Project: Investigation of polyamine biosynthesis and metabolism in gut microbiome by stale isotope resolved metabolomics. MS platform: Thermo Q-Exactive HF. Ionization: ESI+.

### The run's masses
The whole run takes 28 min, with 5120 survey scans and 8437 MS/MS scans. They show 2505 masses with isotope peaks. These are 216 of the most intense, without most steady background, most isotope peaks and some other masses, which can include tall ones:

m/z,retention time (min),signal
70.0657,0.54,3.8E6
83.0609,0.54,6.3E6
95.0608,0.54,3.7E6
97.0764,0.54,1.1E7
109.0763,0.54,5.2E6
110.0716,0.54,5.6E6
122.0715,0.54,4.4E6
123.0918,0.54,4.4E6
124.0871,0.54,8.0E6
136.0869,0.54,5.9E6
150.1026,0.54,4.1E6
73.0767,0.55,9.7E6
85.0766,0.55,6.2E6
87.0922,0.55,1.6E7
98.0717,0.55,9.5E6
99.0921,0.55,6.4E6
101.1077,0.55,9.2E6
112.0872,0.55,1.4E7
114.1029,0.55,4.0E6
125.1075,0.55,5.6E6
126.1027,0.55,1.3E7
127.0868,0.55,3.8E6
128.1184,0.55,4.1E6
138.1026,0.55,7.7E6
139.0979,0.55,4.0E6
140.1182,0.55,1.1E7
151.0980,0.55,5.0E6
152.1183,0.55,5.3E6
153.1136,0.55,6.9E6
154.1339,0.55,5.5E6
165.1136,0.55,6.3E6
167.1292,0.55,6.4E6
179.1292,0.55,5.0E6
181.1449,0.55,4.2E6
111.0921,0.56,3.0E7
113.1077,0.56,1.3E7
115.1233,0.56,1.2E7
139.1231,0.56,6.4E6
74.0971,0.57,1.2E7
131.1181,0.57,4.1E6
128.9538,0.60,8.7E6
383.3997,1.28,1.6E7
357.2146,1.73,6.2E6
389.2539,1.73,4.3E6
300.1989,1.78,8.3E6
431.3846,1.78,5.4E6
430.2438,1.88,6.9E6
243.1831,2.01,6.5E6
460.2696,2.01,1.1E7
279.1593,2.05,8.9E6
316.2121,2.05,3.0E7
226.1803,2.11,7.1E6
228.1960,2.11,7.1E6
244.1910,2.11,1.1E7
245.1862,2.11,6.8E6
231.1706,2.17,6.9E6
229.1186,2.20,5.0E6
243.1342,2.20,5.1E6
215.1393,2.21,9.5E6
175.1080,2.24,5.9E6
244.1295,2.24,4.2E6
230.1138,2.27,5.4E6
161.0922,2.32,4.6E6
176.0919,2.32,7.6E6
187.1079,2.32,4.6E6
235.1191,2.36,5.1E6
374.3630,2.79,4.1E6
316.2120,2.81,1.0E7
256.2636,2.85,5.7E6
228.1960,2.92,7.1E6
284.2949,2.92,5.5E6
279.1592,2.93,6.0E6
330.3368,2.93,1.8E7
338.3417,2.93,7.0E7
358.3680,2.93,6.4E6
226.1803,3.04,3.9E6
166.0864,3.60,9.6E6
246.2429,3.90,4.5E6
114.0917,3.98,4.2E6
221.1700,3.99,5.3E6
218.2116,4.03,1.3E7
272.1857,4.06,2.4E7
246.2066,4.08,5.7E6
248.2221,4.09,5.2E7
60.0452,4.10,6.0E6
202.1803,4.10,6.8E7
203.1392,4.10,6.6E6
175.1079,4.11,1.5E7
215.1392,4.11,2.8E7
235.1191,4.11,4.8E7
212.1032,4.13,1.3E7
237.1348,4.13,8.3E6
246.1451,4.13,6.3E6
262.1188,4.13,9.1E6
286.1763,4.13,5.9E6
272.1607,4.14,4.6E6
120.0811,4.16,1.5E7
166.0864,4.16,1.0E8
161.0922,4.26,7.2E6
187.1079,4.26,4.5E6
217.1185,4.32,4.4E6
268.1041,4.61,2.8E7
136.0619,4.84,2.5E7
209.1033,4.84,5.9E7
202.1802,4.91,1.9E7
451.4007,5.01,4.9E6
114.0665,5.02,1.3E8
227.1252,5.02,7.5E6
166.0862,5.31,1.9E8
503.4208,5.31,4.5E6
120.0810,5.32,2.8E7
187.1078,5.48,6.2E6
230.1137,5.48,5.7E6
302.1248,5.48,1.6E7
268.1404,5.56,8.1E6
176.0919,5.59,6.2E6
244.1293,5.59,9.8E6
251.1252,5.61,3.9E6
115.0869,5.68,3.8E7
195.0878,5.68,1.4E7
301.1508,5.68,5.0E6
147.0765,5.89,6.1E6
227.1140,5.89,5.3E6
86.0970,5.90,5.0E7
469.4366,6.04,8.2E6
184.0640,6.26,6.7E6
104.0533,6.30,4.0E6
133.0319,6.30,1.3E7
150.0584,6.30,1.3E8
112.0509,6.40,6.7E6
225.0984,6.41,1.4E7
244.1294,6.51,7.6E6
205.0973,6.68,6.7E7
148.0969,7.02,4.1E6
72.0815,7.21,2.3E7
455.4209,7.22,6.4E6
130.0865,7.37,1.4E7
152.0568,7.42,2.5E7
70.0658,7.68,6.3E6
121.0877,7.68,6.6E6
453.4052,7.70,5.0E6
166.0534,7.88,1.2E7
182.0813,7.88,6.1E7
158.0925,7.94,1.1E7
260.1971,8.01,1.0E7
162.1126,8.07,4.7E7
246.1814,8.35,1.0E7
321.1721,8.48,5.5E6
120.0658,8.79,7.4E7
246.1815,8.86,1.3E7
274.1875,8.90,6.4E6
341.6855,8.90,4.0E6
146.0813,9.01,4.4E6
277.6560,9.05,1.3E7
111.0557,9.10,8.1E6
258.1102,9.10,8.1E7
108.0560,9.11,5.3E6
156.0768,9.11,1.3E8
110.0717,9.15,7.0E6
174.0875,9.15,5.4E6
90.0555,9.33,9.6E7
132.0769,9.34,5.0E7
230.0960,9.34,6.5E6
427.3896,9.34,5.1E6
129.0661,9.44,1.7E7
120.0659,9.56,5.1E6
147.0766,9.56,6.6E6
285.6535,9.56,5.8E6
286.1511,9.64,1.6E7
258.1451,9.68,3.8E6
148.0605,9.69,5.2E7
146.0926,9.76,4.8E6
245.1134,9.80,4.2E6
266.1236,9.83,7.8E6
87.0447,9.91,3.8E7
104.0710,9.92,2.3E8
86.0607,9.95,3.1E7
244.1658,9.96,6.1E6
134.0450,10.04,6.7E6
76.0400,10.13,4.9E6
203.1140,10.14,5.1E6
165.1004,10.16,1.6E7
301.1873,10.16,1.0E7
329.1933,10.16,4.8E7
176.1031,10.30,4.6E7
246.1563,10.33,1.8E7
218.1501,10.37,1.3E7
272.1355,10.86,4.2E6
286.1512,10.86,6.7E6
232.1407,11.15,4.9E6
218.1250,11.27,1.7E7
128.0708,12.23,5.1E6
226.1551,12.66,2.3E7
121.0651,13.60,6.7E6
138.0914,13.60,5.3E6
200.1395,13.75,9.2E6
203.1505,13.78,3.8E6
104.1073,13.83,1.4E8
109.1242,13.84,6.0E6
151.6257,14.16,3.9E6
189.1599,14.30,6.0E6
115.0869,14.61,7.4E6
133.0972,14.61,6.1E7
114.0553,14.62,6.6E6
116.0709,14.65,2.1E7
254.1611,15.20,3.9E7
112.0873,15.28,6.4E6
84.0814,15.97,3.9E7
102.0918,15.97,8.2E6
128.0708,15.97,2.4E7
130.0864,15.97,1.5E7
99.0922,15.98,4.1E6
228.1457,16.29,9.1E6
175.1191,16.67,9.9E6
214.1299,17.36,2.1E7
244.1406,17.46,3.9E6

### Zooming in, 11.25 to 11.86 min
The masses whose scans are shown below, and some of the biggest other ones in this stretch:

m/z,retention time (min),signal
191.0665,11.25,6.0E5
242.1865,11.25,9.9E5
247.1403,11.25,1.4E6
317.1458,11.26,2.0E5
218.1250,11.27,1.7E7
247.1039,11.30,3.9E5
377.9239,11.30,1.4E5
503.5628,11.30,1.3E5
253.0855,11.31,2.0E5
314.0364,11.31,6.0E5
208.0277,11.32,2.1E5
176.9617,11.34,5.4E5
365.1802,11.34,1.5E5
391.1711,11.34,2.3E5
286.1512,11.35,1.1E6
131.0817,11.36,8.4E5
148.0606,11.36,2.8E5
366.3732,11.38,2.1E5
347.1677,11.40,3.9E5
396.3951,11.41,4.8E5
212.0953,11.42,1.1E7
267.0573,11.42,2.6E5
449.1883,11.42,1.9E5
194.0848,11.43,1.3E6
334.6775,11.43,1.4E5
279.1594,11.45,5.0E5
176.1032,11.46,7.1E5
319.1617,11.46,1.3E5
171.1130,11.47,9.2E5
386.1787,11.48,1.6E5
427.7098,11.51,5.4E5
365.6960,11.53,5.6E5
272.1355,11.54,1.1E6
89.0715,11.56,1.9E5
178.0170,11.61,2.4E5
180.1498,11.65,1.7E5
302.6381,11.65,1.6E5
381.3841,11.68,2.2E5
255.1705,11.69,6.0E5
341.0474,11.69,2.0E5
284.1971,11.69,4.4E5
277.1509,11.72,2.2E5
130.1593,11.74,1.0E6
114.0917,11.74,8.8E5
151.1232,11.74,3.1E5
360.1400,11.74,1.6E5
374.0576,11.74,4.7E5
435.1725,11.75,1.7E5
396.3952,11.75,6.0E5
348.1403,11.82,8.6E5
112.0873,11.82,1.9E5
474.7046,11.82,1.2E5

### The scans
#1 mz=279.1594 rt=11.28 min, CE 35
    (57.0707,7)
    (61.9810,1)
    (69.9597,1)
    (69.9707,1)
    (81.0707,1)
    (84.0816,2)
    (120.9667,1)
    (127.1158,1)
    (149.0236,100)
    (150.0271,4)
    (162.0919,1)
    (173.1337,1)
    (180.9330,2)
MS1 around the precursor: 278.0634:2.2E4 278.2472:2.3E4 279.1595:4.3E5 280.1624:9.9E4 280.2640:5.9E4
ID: Likely formula C16H22O4 ([M+H]+, ion C16H23O4+). Likely class: Benzene and substituted derivatives.
Fragment ions: 149.0236 C8H5O3+; 57.0707 C4H9+

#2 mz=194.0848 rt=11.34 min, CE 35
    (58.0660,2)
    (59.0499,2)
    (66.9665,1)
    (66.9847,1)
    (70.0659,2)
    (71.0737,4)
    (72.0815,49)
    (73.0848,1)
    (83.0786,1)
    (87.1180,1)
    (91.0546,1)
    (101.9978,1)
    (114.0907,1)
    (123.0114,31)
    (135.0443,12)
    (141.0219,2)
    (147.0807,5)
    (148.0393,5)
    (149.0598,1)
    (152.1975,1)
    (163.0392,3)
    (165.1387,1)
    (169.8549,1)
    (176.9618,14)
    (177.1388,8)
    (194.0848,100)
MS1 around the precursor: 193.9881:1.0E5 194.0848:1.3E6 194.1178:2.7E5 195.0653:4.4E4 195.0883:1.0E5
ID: Tentative composition C7H16NO3S+.
Fragment ions: 194.0848 C7H16NO3S+ precursor; 123.0114 C3H7O3S+ (C4H9N lost); 72.0815 C4H10N+; 58.0660 C3H8N+

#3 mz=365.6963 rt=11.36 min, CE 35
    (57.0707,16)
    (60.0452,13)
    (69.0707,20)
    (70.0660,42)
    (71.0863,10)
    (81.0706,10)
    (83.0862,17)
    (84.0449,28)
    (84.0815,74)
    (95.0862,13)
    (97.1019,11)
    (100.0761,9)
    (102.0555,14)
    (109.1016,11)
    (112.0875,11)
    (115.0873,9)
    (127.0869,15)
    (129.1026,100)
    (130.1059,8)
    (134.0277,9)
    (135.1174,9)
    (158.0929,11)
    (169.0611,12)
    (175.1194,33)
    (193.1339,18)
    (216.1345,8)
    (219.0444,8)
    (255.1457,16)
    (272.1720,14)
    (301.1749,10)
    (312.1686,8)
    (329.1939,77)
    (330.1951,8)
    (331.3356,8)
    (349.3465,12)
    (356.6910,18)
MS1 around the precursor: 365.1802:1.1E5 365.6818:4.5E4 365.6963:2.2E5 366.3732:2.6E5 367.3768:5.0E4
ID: Low-mass fragments fit 158.0929 C6H12N3O2+, 135.1174 C10H15+, 129.1026 C6H13N2O+, 127.0869 C6H11N2O+, 115.0873 C5H11N2O+, 112.0875 C5H10N3+, 109.1016 C8H13+, 102.0555 C4H8NO2+, 100.0761 C5H10NO+, 97.1019 C7H13+, 95.0862 C7H11+, 84.0815 C5H10N+, 84.0449 C4H6NO+, 83.0862 C6H11+, 81.0706 C6H9+, 71.0863 C5H11+, 70.0660 C4H8N+. The spectrum may be mixed.

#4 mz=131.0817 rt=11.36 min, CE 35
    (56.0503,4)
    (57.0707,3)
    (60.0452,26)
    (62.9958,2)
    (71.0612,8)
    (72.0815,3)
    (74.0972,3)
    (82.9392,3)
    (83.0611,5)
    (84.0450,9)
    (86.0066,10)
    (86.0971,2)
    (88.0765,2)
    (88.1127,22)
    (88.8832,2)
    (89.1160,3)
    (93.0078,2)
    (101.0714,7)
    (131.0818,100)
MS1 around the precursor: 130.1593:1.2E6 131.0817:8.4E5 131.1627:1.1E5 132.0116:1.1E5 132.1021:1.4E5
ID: Tentative composition C5H11N2O2+. May be an in-source fragment.
Fragment ions: 131.0818 C5H11N2O2+ precursor; 101.0714 C4H9N2O+ (CH2O lost); 88.0765 C4H10NO+ (HNCO lost); 84.0450 C4H6NO+ (CH5NO lost); 83.0611 C4H7N2+ (CH4O2 lost); 72.0815 C4H10N+ (CHNO2 lost); 71.0612 C3H7N2+ (C2H4O2 lost); 60.0452 C2H6NO+ (C3H5NO lost); 57.0707 C4H9+ (CH2N2O2 lost); 56.0503 C3H6N+ (C2H5NO2 lost)

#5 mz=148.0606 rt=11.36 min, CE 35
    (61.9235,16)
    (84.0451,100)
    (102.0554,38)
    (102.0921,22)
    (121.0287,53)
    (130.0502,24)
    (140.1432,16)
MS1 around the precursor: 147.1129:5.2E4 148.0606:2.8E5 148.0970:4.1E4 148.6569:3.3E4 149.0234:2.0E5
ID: [M+H]+ of C5H9NO4, probably glutamic acid, NC(CCC(=O)O)C(=O)O. Likely class: Carboxylic acids and derivatives.
Chance of each structure for C5H9NO4 [M+H]+: glutamic acid, NC(CCC(=O)O)C(=O)O, p=88%; other, p=12%
Fragment ions: 130.0502 C5H8NO3+ (H2O lost); 102.0554 C4H8NO2+ (CH2O2 lost); 84.0451 C4H6NO+ (CH2O2 + H2O lost)

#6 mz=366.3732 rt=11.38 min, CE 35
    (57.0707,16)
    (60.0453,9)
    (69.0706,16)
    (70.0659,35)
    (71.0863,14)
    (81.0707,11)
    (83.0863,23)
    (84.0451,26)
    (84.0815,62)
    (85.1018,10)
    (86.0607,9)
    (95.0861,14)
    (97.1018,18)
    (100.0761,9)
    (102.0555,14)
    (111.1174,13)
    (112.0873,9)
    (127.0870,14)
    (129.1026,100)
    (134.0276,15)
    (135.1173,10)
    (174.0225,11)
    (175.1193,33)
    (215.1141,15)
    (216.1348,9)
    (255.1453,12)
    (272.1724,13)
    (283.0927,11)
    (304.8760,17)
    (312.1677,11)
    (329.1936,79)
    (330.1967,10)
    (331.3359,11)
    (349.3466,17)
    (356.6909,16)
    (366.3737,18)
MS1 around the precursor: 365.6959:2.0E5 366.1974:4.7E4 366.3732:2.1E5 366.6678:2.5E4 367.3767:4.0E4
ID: Tentative composition C24H48NO+. This scan alone may not settle the call. Some main peaks are unassigned, so the spectrum may be mixed. The spectrum may be mixed.

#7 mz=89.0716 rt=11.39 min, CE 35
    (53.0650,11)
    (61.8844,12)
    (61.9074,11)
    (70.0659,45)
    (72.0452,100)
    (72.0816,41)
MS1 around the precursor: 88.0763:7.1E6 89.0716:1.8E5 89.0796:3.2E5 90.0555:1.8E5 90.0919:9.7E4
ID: Likely formula C3H8N2O ([M+H]+, ion C3H9N2O+). The spectrum may be mixed.

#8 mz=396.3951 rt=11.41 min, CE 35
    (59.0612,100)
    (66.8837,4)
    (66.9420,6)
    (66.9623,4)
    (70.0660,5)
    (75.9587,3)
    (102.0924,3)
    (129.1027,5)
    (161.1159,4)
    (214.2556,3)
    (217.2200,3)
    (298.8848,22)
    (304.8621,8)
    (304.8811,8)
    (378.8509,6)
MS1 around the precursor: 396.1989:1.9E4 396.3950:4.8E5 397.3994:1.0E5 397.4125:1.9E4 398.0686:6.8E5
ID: Tentative composition C24H50N3O+. This ion alone may not settle the call.
Fragment ions: 129.1027 C6H13N2O+; 70.0660 C4H8N+; 59.0612 C2H7N2+

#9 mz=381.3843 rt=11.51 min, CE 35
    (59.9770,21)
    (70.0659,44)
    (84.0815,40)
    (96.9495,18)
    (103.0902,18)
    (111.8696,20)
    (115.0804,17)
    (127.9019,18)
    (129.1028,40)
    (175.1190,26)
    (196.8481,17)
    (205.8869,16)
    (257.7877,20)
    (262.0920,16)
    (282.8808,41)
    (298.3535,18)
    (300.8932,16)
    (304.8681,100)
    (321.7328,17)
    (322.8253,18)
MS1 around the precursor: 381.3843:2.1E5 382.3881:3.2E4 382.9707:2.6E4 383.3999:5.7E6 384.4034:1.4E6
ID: Low-mass fragments fit 129.1028 C6H13N2O+, 84.0815 C5H10N+, 70.0659 C4H8N+.

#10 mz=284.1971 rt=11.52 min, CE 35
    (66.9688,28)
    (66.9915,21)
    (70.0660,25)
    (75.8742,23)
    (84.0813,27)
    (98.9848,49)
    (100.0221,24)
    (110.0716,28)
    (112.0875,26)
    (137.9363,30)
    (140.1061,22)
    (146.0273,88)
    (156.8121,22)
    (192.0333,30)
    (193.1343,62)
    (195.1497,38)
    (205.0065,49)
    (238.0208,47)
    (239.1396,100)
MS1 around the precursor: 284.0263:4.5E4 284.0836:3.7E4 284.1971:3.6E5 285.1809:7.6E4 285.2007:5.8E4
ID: Precursor loses C2H7N to 239.1396, C3H9NO2 to 193.1343. Low-mass fragments fit 112.0875 C5H10N3+, 110.0716 C5H8N3+, 84.0813 C5H10N+.

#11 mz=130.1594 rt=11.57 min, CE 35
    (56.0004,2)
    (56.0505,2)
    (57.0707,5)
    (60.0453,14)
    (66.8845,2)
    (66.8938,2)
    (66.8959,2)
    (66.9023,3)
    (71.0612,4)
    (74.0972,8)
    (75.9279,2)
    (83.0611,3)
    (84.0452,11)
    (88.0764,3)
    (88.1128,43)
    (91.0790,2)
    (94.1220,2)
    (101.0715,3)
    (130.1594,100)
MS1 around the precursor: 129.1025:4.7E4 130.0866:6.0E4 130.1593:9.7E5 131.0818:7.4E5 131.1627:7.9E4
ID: The ion is C8H20N+.
Fragment ions: 130.1594 C8H20N+ precursor; 88.1128 C5H14N+ (C3H6 lost); 74.0972 C4H12N+ (C4H8 lost); 57.0707 C4H9+ (C4H11N lost)

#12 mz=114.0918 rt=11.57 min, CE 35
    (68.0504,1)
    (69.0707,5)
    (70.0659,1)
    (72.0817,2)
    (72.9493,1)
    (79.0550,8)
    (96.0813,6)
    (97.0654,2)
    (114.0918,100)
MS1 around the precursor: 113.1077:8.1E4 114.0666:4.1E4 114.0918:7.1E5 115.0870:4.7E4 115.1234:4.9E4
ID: The ion is C6H12NO+.
Fragment ions: 114.0918 C6H12NO+ precursor; 97.0654 C6H9O+ (NH3 lost); 96.0813 C6H10N+ (H2O lost); 79.0550 C6H7+ (H2O + NH3 lost); 72.0817 C4H10N+ (C2H2O lost); 70.0659 C4H8N+ (C2H4O lost); 69.0707 C5H9+ (CH3NO lost); 68.0504 C4H6N+ (C2H6O lost)

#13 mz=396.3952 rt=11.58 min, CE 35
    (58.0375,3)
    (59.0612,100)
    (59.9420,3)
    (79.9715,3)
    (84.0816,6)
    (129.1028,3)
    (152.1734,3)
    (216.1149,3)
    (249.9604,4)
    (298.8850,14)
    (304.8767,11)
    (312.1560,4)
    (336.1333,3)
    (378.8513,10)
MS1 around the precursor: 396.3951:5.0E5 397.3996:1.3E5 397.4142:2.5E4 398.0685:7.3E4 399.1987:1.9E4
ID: The ion is C24H50N3O+. This ion alone may not settle the call.
Fragment ions: 84.0816 C5H10N+; 59.0612 C2H7N2+

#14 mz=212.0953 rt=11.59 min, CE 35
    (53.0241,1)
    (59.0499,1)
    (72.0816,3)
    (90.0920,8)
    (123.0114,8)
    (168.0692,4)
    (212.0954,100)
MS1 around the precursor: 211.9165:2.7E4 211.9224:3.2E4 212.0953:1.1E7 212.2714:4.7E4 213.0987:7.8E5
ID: The ion is C7H18NO4S+. Likely class: Organic sulfonic acids and derivatives.
Fragment ions: 212.0954 C7H18NO4S+ precursor; 168.0692 C5H14NO3S+ (C2H4O lost); 123.0114 C3H7O3S+ (C4H11NO lost); 90.0920 C4H12NO+; 72.0816 C4H10N+; 59.0499 C3H7O+

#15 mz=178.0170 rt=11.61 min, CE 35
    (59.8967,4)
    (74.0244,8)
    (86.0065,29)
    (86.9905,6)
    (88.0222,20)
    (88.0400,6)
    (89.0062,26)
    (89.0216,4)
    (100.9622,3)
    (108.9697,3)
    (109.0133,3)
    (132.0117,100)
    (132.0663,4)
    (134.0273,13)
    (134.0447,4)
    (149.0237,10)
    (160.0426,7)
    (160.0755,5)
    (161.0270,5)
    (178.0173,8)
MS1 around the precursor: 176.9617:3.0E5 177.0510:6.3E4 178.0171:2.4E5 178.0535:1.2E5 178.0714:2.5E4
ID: The ion is C5H8NO4S+. Likely class: Carboxylic acids and derivatives.
Fragment ions: 178.0173 C5H8NO4S+ precursor; 134.0447 C4H8NO4+ (CS lost); 134.0273 C4H8NO2S+ (CO2 lost); 132.0117 C4H6NO2S+ (CH2O2 lost); 89.0062 C3H5OS+ (C2H3NO3 lost); 88.0400 C3H6NO2+ (C2H2O2S lost); 88.0222 C3H6NS+ (C2H2O4 lost); 86.9905 C3H3OS+ (C2H5NO3 lost); 86.0065 C3H4NS+ (C2H4O4 lost); 74.0244 C2H4NO2+

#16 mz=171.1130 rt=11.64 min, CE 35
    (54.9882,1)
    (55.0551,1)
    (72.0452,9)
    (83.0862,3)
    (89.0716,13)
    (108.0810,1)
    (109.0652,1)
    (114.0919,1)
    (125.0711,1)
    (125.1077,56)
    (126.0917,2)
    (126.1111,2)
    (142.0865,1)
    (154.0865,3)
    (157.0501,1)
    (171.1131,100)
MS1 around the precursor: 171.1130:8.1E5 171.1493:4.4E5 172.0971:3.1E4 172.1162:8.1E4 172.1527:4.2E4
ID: The ion is C8H15N2O2+.
Fragment ions: 171.1131 C8H15N2O2+ precursor; 154.0865 C8H12NO2+ (NH3 lost); 125.1077 C7H13N2+ (CH2O2 lost); 89.0716 C3H9N2O+ (C5H6O lost); 83.0862 C6H11+ (C2H4N2O2 lost); 72.0452 C3H6NO+ (C5H9NO lost)

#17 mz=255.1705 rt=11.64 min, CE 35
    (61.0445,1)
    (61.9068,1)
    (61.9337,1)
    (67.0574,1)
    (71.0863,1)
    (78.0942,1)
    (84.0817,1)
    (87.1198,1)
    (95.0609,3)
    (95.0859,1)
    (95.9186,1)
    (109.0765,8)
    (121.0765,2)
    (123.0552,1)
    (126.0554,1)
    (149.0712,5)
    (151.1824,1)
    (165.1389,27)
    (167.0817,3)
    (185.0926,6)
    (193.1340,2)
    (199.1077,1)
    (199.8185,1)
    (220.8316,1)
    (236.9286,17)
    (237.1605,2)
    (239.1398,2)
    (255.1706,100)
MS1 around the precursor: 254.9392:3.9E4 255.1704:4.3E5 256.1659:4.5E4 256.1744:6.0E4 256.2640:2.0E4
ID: Tentative composition C13H23N2O3+.
Fragment ions: 255.1706 C13H23N2O3+ precursor; 239.1398 C12H19N2O3+ (CH4 lost); 237.1605 C13H21N2O2+ (H2O lost); 193.1340 C11H17N2O+ (C2H6O2 lost); 185.0926 C8H13N2O3+ (C5H10 lost); 167.0817 C8H11N2O2+ (C5H12O lost); 165.1389 C10H17N2+ (C3H6O3 lost); 126.0554 C6H8NO2+; 123.0552 C6H7N2O+; 121.0765 C7H9N2+; 109.0765 C6H9N2+; 95.0609 C5H7N2+; 84.0817 C5H10N+

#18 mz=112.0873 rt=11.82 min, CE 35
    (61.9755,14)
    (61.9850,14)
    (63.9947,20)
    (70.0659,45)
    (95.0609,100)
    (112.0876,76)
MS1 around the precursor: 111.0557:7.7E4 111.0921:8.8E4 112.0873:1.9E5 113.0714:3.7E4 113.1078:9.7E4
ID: Precursor loses NH3 to 95.0609. Ranked ion formulas (unconfirmed): C5H10N3+, score 0.74. If C5H10N3+: assigned product ions: 95.0609 C5H7N2+, 70.0659 C4H8N+.

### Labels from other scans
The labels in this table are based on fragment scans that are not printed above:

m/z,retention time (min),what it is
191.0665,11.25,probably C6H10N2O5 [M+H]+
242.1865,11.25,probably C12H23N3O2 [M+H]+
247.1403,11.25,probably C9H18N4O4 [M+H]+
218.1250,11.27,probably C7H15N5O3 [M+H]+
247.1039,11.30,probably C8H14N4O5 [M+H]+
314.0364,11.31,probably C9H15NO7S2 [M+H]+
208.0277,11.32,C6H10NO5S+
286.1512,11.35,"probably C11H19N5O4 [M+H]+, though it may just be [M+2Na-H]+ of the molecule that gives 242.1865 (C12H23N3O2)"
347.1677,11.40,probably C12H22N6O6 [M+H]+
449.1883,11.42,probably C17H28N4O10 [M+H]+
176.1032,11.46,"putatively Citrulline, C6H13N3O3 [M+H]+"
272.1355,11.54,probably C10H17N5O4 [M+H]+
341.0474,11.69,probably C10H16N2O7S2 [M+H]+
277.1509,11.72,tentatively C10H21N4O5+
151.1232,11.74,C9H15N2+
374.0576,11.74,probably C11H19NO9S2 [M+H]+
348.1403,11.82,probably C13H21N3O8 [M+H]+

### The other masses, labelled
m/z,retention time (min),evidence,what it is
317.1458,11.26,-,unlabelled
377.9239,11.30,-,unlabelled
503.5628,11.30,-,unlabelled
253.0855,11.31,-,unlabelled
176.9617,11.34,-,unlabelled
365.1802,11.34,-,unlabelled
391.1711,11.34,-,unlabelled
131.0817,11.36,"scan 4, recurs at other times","tentatively C5H11N2O2+ (perhaps background, or a peak's tail)"
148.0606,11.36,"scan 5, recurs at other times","likely glutamic acid, C5H9NO4 [M+H]+ (perhaps background, or a peak's tail)"
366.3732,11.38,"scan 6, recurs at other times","tentatively C24H48NO+ (the spectrum may be mixed) (perhaps background, or a peak's tail)"
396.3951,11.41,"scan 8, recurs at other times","tentatively C24H50N3O+ (perhaps background, or a peak's tail)"
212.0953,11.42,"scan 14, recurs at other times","C7H18NO4S+ (perhaps background, or a peak's tail)"
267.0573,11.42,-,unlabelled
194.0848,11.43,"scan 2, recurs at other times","tentatively C7H16NO3S+ (perhaps background, or a peak's tail)"
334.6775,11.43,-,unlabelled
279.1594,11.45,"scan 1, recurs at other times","probably C16H22O4 [M+H]+ (perhaps background, or a peak's tail)"
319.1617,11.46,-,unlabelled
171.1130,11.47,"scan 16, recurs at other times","C8H15N2O2+ (perhaps background, or a peak's tail)"
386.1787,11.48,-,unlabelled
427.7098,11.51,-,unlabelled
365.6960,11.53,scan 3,unlabelled
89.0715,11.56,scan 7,probably C3H8N2O [M+H]+ (the spectrum may be mixed)
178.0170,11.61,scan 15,C5H8NO4S+
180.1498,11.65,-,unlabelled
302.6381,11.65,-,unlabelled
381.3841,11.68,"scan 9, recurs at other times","unlabelled (perhaps background, or a peak's tail)"
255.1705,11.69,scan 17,tentatively C13H23N2O3+
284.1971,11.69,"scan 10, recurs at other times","unlabelled (perhaps background, or a peak's tail)"
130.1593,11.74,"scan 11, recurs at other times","C8H20N+ (perhaps background, or a peak's tail)"
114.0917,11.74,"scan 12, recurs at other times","C6H12NO+ (perhaps background, or a peak's tail)"
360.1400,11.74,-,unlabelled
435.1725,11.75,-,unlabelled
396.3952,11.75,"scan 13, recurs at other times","probably C24H50N3O+ (perhaps background, or a peak's tail)"
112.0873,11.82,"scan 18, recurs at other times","unlabelled (perhaps background, or a peak's tail)"
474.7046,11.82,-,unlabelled